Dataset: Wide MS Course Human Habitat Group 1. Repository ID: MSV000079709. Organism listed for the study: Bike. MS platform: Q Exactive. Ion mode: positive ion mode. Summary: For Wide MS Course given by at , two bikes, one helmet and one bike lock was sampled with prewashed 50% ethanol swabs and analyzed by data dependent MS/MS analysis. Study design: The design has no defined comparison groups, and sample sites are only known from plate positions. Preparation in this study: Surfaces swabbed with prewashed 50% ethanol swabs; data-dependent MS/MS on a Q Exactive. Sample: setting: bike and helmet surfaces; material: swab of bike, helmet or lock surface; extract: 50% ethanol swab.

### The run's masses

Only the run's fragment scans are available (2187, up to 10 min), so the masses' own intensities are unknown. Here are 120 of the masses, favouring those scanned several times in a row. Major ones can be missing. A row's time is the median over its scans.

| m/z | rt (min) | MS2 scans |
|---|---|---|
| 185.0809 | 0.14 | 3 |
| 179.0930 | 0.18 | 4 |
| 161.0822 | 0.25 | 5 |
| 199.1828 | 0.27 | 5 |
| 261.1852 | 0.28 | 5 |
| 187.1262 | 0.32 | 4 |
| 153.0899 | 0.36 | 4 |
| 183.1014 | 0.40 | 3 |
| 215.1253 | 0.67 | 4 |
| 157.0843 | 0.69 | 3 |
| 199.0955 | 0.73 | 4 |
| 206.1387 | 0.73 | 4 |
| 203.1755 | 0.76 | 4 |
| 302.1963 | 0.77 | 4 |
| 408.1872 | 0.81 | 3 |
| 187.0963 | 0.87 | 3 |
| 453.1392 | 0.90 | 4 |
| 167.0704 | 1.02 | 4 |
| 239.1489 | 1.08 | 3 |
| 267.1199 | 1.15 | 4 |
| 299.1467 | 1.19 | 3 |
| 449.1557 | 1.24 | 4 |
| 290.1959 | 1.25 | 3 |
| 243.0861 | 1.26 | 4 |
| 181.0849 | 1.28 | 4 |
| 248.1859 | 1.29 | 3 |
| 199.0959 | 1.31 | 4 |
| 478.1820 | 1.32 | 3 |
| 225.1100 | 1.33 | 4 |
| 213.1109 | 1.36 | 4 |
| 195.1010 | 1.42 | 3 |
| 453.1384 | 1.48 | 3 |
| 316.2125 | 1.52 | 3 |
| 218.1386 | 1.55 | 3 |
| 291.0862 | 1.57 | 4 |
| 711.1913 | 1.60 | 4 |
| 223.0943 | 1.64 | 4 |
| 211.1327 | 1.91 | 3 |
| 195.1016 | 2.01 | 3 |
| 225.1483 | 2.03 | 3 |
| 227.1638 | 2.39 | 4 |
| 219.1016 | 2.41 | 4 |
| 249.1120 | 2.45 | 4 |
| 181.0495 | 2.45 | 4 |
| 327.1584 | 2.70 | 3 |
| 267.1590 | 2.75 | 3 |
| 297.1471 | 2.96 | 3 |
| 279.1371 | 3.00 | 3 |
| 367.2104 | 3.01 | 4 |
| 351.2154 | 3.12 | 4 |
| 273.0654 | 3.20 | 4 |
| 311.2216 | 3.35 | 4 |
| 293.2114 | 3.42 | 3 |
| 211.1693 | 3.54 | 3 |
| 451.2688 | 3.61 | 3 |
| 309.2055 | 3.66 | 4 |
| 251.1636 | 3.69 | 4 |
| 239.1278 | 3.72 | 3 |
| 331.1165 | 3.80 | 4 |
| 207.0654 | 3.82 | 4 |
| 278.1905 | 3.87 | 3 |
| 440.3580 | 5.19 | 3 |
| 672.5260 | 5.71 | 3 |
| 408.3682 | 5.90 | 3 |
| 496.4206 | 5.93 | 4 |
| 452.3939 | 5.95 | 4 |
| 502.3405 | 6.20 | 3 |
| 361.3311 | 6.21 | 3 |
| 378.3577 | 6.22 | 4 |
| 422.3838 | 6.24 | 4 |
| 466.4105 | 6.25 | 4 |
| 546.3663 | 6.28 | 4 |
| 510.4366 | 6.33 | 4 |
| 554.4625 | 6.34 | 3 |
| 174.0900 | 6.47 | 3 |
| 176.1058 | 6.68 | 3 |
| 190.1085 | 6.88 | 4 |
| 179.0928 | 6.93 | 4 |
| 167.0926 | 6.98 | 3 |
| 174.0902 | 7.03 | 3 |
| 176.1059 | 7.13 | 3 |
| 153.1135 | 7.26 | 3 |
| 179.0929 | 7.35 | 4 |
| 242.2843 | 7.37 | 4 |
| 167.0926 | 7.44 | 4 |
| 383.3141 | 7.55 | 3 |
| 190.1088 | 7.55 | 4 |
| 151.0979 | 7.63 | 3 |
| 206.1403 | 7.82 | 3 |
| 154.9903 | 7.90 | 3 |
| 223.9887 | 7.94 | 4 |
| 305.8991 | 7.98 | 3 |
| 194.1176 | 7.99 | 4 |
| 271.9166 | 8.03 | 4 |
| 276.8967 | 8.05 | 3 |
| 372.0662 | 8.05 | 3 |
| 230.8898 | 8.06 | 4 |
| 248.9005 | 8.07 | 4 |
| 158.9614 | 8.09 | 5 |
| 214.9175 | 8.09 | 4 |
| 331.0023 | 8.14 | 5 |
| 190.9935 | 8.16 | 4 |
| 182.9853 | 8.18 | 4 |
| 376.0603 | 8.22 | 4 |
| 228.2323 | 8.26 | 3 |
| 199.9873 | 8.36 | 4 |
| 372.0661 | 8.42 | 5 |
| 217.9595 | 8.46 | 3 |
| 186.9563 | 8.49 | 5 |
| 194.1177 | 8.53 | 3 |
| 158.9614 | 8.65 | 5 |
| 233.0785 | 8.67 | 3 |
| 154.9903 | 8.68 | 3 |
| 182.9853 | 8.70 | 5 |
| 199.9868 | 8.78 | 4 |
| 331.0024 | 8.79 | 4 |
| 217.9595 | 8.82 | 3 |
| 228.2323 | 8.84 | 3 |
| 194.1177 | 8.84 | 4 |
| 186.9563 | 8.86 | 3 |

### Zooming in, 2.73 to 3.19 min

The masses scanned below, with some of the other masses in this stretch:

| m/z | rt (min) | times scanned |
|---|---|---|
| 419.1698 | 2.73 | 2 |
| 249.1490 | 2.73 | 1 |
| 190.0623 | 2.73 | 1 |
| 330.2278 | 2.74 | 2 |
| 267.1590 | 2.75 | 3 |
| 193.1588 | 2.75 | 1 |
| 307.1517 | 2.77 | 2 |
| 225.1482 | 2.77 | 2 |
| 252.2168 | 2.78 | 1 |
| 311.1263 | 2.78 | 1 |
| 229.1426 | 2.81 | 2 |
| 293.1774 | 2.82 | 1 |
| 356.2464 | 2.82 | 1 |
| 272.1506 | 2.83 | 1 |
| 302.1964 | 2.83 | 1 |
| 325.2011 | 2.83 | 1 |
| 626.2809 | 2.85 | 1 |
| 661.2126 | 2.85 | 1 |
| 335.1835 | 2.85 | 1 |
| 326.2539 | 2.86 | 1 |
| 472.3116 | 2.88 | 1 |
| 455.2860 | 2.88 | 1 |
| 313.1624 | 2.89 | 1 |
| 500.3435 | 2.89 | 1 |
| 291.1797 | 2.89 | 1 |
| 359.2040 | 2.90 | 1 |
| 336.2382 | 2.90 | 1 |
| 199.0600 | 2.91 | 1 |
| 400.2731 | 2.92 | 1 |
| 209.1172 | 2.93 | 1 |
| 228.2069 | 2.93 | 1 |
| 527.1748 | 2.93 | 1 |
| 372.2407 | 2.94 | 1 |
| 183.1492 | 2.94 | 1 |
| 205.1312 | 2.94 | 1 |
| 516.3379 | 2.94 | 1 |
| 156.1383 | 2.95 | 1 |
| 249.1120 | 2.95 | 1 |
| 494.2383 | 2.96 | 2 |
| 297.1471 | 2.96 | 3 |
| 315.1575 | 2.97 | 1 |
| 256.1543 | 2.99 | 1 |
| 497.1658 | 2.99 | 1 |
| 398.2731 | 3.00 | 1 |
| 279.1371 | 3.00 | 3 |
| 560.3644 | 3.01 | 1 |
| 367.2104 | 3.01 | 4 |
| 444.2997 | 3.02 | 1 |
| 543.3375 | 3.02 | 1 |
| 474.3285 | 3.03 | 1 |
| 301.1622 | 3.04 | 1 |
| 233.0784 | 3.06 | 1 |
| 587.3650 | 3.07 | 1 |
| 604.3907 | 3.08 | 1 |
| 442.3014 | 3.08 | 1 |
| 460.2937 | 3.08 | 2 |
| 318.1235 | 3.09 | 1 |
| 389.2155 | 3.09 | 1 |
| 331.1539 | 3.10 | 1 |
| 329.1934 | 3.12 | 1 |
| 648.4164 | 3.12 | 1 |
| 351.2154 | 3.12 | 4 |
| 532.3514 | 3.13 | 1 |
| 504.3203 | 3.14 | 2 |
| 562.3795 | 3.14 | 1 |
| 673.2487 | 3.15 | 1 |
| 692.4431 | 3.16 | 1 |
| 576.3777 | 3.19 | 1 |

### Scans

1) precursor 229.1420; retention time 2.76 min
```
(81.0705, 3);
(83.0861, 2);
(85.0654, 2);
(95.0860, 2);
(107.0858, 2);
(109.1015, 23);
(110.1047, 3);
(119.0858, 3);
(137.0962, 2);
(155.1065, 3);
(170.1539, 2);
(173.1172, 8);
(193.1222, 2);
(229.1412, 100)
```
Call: Low-mass fragments fit 173.1172 C9H17O3+, 155.1065 C9H15O2+, 137.0962 C9H13O+, 109.1015 C8H13+, 95.0860 C7H11+. No formula scored well. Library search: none.

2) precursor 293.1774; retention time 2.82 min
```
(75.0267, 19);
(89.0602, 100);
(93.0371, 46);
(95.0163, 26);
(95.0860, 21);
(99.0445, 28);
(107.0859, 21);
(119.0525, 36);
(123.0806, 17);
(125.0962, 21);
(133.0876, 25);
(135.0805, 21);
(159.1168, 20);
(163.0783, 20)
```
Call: Tentative formulas, best first: C14H29O4S+, score 0.52. If right, neutral C14H28O4S, [M+H]+. If C14H29O4S+: fragments: 119.0525 C5H11OS+, 93.0371 C3H9OS+. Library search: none.

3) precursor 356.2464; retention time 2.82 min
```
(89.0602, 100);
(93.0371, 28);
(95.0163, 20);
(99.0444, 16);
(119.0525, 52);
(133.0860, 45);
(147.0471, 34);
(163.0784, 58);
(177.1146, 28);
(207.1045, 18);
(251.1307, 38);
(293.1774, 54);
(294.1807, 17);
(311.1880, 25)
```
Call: Neutral losses: C2H7N to 311.1880. Low-mass fragments fit 133.0860 C6H13O3+, 99.0444 C5H7O2+, 89.0602 C4H9O2+. No formula scored well. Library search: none.

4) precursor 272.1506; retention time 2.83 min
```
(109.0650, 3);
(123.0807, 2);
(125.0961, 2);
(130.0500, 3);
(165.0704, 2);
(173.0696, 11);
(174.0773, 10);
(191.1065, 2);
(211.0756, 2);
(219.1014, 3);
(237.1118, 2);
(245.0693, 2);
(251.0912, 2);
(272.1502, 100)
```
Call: Assigned product ions: 174.0773 C8H8N5+, 109.0650 C7H9O+. [M+H]+ of C14H17N5O; best candidate, uncertain: 1,N6-4-Oxo-(2E)-nonenal-adenine, CCCCCC(=O)Cc1cnc2c3[nH]cnc3ncn12. Confidence 0.68.
Candidates for C14H17N5O [M+H]+, with the chance of each:
  1,N6-4-Oxo-(2E)-nonenal-adenine, CCCCCC(=O)Cc1cnc2c3[nH]cnc3ncn12: 68%
  other: 32%

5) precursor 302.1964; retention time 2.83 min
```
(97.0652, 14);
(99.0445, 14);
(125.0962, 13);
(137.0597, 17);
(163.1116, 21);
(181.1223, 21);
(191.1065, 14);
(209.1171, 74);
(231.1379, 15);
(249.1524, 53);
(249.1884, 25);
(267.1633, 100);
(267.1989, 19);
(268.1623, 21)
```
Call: Likely formula C15H24O5 ([M+NH4]+, ion C15H28NO5+).

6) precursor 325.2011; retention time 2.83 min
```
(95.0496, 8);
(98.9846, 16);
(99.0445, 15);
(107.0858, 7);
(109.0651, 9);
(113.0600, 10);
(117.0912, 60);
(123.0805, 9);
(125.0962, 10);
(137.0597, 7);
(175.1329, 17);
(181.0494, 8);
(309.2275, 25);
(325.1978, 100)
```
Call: Low-mass fragments fit 125.0962 C8H13O+, 117.0912 C6H13O2+, 113.0600 C6H9O2+, 109.0651 C7H9O+, 99.0445 C5H7O2+. No formula scored well. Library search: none.

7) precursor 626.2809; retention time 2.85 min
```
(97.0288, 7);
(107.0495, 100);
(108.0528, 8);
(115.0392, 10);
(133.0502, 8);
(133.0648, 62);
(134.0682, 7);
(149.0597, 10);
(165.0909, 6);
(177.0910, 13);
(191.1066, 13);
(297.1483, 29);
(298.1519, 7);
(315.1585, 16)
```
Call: Likely formula C30H40O13 ([M+NH4]+, ion C30H44NO13+). Confidence 1.00. Likely class: Diarylheptanoids.
Candidates for C30H40O13 [M+NH4]+, with the chance of each:
  O=C(CCc1ccc(O)cc1)CC(CCc1ccc(O)cc1)OC1OC(CO)C(O)C(O)C1OC1OCC(O)(CO)C1O: 5%
  O=C(CCc1ccc(O)cc1)CC(CCc1ccc(O)cc1)OC1OC(COC2OC(CO)C(O)C2O)C(O)C(O)C1O: 4%
  O=C(CCc1ccc(O)cc1)CC(CCc1ccc(O)cc1)OC1OC(COC2OCC(O)(CO)C2O)C(O)C(O)C1O: 4%
  O=C(CCc1ccc(O)cc1)CC(CCc1ccc(O)cc1)OC1OCC(O)C(OC2OC(CO)C(O)C(O)C2O)C1O: 3%
  other: 84%

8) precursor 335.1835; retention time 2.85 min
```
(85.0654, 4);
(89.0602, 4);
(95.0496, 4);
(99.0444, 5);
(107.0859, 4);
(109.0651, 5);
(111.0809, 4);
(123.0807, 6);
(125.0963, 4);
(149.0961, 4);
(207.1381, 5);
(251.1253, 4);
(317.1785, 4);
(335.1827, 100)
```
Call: Tentative composition C17H28NaO5+. This spectrum alone may not be enough to confirm it. Confidence 0.66.

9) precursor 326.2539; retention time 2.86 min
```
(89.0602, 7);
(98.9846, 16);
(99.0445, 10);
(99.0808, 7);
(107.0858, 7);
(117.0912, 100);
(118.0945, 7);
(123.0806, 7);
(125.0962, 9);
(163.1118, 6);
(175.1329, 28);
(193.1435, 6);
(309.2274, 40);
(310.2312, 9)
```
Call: Neutral losses: NH3 to 309.2274. Fragments: 309.2274 C15H33O6+, 117.0912 C6H13O2+. Likely formula C15H32O6 ([M+NH4]+, ion C15H36NO6+). Confidence 0.82.
Candidates for C15H32O6 [M+NH4]+, with the chance of each:
  OCCCOCCCOCCCOCCCOCCCO: 24%
  PPG (5), CC(O)COC(C)COC(C)COC(C)COC(C)CO: 7%
  other: 69%

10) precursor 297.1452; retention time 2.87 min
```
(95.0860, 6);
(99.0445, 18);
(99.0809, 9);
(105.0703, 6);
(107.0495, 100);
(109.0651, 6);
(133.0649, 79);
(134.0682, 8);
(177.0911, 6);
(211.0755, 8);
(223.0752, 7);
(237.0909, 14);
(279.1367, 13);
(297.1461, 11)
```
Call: Tentative formulas, best first: C14H21N2O5+, score 0.52; C12H26O6P+, score 0.44. If right, neutral C14H20N2O5, [M+H]+. If C14H21N2O5+: assigned product ions: 133.0649 C9H9O+, 107.0495 C7H7O+, 99.0445 C5H7O2+. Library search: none.

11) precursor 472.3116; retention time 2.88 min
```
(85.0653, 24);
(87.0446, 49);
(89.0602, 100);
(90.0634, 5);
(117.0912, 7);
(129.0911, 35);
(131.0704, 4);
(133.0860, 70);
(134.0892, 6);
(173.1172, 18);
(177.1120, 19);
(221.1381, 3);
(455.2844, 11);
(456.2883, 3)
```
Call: Likely formula C21H42O10 ([M+NH4]+, ion C21H46NO10+). Confidence 0.96. Likely class: Organooxygen compounds.
Candidates for C21H42O10 [M+NH4]+, with the chance of each:
  C=CCOCCOCCOCCOCCOCCOCCOCCOCCOCCO: 46%
  other: 54%

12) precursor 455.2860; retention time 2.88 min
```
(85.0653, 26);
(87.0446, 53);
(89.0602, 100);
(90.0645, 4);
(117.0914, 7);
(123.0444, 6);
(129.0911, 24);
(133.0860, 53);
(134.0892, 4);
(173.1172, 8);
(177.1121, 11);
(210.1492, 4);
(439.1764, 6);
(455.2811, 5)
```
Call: Comes out with scan 11, and the two masses fit one molecule, C21H42O10, as [M+NH4]+ there and [M+H]+ here. The ion is then C21H43O10+.

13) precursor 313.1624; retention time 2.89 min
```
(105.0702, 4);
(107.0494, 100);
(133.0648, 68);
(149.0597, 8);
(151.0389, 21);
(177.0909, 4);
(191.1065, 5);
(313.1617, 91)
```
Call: Likely formula C14H26O6 ([M+Na]+, ion C14H26NaO6+). Confidence 0.93. Likely class: Fatty Acyls. This ion alone may not settle the call.

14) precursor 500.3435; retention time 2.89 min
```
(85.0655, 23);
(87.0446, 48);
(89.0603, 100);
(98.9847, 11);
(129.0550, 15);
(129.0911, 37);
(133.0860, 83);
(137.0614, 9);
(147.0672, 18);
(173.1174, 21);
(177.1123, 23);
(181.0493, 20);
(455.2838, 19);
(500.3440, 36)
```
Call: Low-mass fragments fit 133.0860 C6H13O3+, 129.0911 C7H13O2+, 89.0603 C4H9O2+, 87.0446 C4H7O2+, 85.0655 C5H9O+. No formula scored well. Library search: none.

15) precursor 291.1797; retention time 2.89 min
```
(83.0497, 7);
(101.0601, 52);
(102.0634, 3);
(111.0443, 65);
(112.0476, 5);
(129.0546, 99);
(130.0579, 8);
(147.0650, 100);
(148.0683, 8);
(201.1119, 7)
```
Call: Elutes with scan 13, and the two masses fit one molecule, C14H26O6, as [M+Na]+ there and [M+H]+ here. That would make the ion C14H27O6+.

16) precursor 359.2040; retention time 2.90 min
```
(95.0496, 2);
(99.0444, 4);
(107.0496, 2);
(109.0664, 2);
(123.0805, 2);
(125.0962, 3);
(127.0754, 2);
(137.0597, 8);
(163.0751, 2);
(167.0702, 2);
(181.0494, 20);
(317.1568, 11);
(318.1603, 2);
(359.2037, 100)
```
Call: Neutral losses: C3H6 to 317.1568. Tentative composition C14H27N6O5+. This ion alone may not settle the call. Confidence 0.79.

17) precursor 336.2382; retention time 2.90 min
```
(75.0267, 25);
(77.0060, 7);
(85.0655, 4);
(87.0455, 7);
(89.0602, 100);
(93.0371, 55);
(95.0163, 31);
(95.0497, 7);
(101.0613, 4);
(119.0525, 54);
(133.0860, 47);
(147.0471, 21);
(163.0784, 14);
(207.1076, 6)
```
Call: Fragments: 133.0860 C6H13O3+, 95.0497 C6H7O+, 89.0602 C4H9O2+. Tentative composition C16H34NO6+. Some main peaks are unassigned, so the spectrum may be mixed.

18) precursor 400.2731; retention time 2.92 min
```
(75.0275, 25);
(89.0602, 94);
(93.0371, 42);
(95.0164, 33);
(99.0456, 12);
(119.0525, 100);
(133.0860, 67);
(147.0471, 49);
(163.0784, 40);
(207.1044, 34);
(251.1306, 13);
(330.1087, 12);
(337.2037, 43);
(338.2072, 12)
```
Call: Low-mass fragments fit 133.0860 C6H13O3+, 89.0602 C4H9O2+. No formula scored well. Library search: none.

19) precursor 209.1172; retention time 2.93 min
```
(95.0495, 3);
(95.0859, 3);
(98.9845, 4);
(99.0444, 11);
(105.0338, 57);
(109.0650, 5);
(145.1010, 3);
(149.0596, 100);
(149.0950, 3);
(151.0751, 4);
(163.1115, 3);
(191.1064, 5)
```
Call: Assigned ions: 191.1064 C12H15O2+, 149.0596 C9H9O2+, 109.0650 C7H9O+, 105.0338 C7H5O+, 99.0444 C5H7O2+. Composition C12H17O3+; not identified further. Confidence 1.00.

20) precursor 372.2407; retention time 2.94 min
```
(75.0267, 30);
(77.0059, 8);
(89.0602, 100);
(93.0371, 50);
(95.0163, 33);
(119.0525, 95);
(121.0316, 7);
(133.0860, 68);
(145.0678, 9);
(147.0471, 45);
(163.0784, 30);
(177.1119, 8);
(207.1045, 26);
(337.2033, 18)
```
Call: Neutral losses: H2O + NH3 to 337.2033. Low-mass fragments fit 133.0860 C6H13O3+, 89.0602 C4H9O2+. No formula scored well. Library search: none.

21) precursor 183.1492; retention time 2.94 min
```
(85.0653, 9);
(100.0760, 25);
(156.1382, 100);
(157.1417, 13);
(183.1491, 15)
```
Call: Composition C10H19N2O+; not identified further. Confidence 1.00.

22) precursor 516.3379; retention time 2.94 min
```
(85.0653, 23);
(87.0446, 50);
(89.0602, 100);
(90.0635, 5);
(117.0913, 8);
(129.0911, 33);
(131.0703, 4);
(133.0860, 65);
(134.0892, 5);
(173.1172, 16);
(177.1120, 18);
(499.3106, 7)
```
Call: Peaks explained: 133.0860 C6H13O3+, 89.0602 C4H9O2+, 87.0446 C4H7O2+. Tentative composition C23H50NO11+. Confidence 0.67.
Candidates for C23H46O11 [M+NH4]+, with the chance of each:
  C=CCOCCOCCOCCOCCOCCOCCOCCOCCOCCOCCO: 15%
  C=C(C)OCCOCCOCCOCCOCCOCCOCCOCCOCCOCCO (in silico): 7%
  other: 78%

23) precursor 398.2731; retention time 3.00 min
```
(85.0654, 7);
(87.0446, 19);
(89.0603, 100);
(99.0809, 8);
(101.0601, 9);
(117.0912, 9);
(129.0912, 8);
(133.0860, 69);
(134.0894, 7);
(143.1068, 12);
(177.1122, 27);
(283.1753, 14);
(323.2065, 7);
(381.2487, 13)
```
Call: Likely formula C18H36O8 ([M+NH4]+, ion C18H40NO8+). Confidence 0.90. Likely class: Organooxygen compounds.

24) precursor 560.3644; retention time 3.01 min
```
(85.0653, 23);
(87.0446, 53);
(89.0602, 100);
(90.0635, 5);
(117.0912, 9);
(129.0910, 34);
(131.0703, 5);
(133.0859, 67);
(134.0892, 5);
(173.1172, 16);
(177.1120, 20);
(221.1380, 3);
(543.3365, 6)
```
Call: Likely formula C25H50O12 ([M+NH4]+, ion C25H54NO12+). Confidence 0.95. Likely class: Organooxygen compounds.
Candidates for C25H50O12 [M+NH4]+, with the chance of each:
  C=CCOCCOCCOCCOCCOCCOCCOCCOCCOCCOCCOCCO: 44%
  CC(C)(C)OC(=O)CCOCCOCCOCCOCCOCCOCCOCCOCCOCCO: 5%
  C=C(C)OCCOCCOCCOCCOCCOCCOCCOCCOCCOCCOCCO (in silico): 3%
  other: 48%

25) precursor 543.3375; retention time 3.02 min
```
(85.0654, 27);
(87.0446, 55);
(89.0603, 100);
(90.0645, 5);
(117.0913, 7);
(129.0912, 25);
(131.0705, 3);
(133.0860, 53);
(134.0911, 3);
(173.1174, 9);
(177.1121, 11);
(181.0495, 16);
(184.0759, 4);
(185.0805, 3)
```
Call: Appears at about the same time as scan 24, and together they fit one molecule, C25H50O12, as [M+NH4]+ there and [M+H]+ here. So this ion is probably C25H51O12+.

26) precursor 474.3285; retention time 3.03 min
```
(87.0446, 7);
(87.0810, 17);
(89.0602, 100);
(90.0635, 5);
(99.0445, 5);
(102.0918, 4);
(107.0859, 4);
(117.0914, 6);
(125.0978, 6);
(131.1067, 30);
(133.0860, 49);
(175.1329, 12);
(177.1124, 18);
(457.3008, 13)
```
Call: Likely formula C21H44O10 ([M+NH4]+, ion C21H48NO10+). Confidence 0.97. Likely class: Organooxygen compounds.
Candidates for C21H44O10 [M+NH4]+, with the chance of each:
  CCCOCCOCCOCCOCCOCCOCCOCCOCCOCCO: 44%
  CC(C)OCCOCCOCCOCCOCCOCCOCCOCCOCCO: 14%
  CC(C)C(O)COCCOCCOCCOCCOCCOCCOCCOCCO: 4%
  other: 38%

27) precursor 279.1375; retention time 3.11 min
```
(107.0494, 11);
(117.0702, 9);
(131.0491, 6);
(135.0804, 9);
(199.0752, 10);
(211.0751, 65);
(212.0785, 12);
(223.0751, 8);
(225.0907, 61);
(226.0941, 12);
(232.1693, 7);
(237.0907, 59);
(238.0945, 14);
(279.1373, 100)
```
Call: Neutral losses: C3H6 to 237.0907, C4H8 to 223.0751, C5H8 to 211.0751. Fragments: 225.0907 C15H13O2+, 211.0751 C14H11O2+. [M+H]+ of C19H18O2; a weak lead is Oc1ccc2cc1Oc1ccc(cc1)CCC=CC=CC2 or something close to it. Confidence 0.51.
Candidates for C19H18O2 [M+H]+, with the chance of each:
  Oc1ccc2cc1Oc1ccc(cc1)CCC=CC=CC2: 41%
  Oc1ccc2cc1-c1cc(ccc1O)CCC=CC=CC2: 3%
  other: 56%

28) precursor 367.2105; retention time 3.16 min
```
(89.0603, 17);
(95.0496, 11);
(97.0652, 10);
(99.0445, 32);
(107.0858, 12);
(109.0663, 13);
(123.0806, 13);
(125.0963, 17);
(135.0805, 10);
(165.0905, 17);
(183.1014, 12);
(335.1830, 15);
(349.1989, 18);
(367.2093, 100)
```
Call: Tentative composition C18H32NaO6+. Confidence 0.72.

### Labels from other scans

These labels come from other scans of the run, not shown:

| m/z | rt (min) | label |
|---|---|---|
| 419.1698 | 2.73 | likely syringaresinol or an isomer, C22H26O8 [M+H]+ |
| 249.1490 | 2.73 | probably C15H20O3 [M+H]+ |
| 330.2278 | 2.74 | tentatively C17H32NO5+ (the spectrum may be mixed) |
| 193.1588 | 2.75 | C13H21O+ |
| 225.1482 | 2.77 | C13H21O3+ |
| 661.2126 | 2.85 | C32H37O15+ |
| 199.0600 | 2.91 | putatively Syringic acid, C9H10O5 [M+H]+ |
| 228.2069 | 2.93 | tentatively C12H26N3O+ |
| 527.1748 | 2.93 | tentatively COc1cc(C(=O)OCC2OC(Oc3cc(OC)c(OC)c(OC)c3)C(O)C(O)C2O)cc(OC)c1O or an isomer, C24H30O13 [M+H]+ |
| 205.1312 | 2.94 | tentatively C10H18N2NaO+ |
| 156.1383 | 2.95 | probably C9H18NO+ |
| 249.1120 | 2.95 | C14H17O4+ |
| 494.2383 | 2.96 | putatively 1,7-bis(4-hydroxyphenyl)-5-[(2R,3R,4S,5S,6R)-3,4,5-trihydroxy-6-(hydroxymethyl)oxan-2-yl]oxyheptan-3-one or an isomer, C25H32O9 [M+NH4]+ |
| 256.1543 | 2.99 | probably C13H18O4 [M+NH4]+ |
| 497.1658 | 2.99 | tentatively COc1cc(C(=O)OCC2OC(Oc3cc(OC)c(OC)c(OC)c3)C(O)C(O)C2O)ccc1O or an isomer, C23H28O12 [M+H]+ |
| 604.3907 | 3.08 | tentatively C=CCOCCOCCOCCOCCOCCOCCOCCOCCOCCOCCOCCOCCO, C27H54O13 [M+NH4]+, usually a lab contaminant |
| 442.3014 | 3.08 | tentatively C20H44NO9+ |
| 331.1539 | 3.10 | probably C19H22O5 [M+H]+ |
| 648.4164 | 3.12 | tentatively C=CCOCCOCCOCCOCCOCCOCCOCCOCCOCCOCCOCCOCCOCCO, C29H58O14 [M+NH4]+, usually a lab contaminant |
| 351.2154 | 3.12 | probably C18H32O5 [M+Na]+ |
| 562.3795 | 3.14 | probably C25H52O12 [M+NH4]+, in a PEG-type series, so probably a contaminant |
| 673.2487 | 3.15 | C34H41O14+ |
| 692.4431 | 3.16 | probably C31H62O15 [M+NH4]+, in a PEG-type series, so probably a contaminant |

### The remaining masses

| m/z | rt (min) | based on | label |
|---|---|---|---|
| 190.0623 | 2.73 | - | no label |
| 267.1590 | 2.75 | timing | probably [M+H-H2O]+ of the molecule that gives 302.1964 (C15H24O5) |
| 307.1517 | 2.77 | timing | probably [M+Na]+ of the molecule that gives 302.1964 (C15H24O5) |
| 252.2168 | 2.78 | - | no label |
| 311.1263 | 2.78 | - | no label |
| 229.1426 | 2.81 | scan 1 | no label |
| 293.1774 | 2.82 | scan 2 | no label |
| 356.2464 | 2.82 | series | probably an ethoxylated polymer, one of a series with steps of C2H4O |
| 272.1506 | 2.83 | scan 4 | tentatively 1,N6-4-Oxo-(2E)-nonenal-adenine, C14H17N5O [M+H]+ |
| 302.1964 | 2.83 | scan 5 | probably C15H24O5 [M+NH4]+ |
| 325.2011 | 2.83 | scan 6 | no label |
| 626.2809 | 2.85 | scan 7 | probably C30H40O13 [M+NH4]+ |
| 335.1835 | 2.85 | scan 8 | tentatively C17H28NaO5+ |
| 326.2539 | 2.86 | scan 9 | probably C15H32O6 [M+NH4]+ |
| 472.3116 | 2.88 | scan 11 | probably C21H42O10 [M+NH4]+, in a PEG-type series, so probably a contaminant |
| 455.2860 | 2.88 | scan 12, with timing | probably [M+H]+ of the molecule that gives 472.3116 (C21H42O10), in a PEG-type series, so probably a contaminant |
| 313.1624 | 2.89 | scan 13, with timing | probably [M+Na]+ of the molecule that gives 291.1797 (C14H26O6) |
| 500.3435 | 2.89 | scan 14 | no label |
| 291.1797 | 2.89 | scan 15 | probably C14H26O6 [M+H]+ |
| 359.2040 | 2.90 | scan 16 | tentatively C14H27N6O5+ |
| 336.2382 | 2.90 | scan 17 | tentatively C16H34NO6+ (the spectrum may be mixed) |
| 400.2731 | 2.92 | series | probably an ethoxylated polymer, one of a series with steps of C2H4O |
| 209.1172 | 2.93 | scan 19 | C12H17O3+ |
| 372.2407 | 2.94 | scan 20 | no label |
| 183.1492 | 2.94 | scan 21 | C10H19N2O+ |
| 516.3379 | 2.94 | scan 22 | tentatively C23H50NO11+, in a PEG-type series, so probably a contaminant |
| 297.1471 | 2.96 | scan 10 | no label |
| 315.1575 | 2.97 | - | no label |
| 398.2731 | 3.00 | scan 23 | probably C18H36O8 [M+NH4]+ |
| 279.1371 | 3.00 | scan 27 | tentatively Oc1ccc2cc1Oc1ccc(cc1)CCC=CC=CC2 or an isomer, C19H18O2 [M+H]+ |
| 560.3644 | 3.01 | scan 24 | probably C25H50O12 [M+NH4]+, in a PEG-type series, so probably a contaminant |
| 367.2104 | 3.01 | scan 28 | tentatively C18H32NaO6+ |
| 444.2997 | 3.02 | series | probably an ethoxylated polymer, one of a series with steps of C2H4O |
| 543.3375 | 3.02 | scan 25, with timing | probably [M+H]+ of the molecule that gives 560.3644 (C25H50O12), in a PEG-type series, so probably a contaminant |
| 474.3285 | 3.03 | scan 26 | probably C21H44O10 [M+NH4]+, in a PEG-type series, so probably a contaminant |
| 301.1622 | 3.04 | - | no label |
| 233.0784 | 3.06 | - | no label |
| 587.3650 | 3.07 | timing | probably [M+H]+ of the molecule that gives 604.3907 (tentatively C=CCOCCOCCOCCOCCOCCOCCOCCOCCOCCOCCOCCOCCO), usually a lab contaminant |
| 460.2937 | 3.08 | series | probably an ethoxylated polymer, one of a series with steps of C2H4O |
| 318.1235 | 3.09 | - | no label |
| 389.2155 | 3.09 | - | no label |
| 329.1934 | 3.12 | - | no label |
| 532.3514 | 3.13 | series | probably an ethoxylated polymer, one of a series with steps of C2H4O |
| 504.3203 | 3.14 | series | probably an ethoxylated polymer, one of a series with steps of C2H4O |
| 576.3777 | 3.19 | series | probably an ethoxylated polymer, one of a series with steps of C2H4O |

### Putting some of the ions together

- At 2.83 min, 3 masses probably come from one molecule, C15H24O5: 302.1964 [M+NH4]+, 307.1517 [M+Na]+ and 267.1590 [M+H-H2O]+.
- At 2.88 min, 2 masses probably come from one molecule, C21H42O10, in a PEG-type series, so probably a contaminant: 472.3116 [M+NH4]+ and 455.2860 [M+H]+.
- At 2.89 min, 2 masses probably come from one molecule, C14H26O6: 291.1797 [M+H]+ and 313.1624 [M+Na]+.
- At 3.01 min, 2 masses probably come from one molecule, C25H50O12, in a PEG-type series, so probably a contaminant: 560.3644 [M+NH4]+ and 543.3375 [M+H]+.
- At 3.08 min, 2 masses probably come from one molecule, tentatively C=CCOCCOCCOCCOCCOCCOCCOCCOCCOCCOCCOCCOCCO (C27H54O13), usually a lab contaminant: 604.3907 [M+NH4]+ and 587.3650 [M+H]+.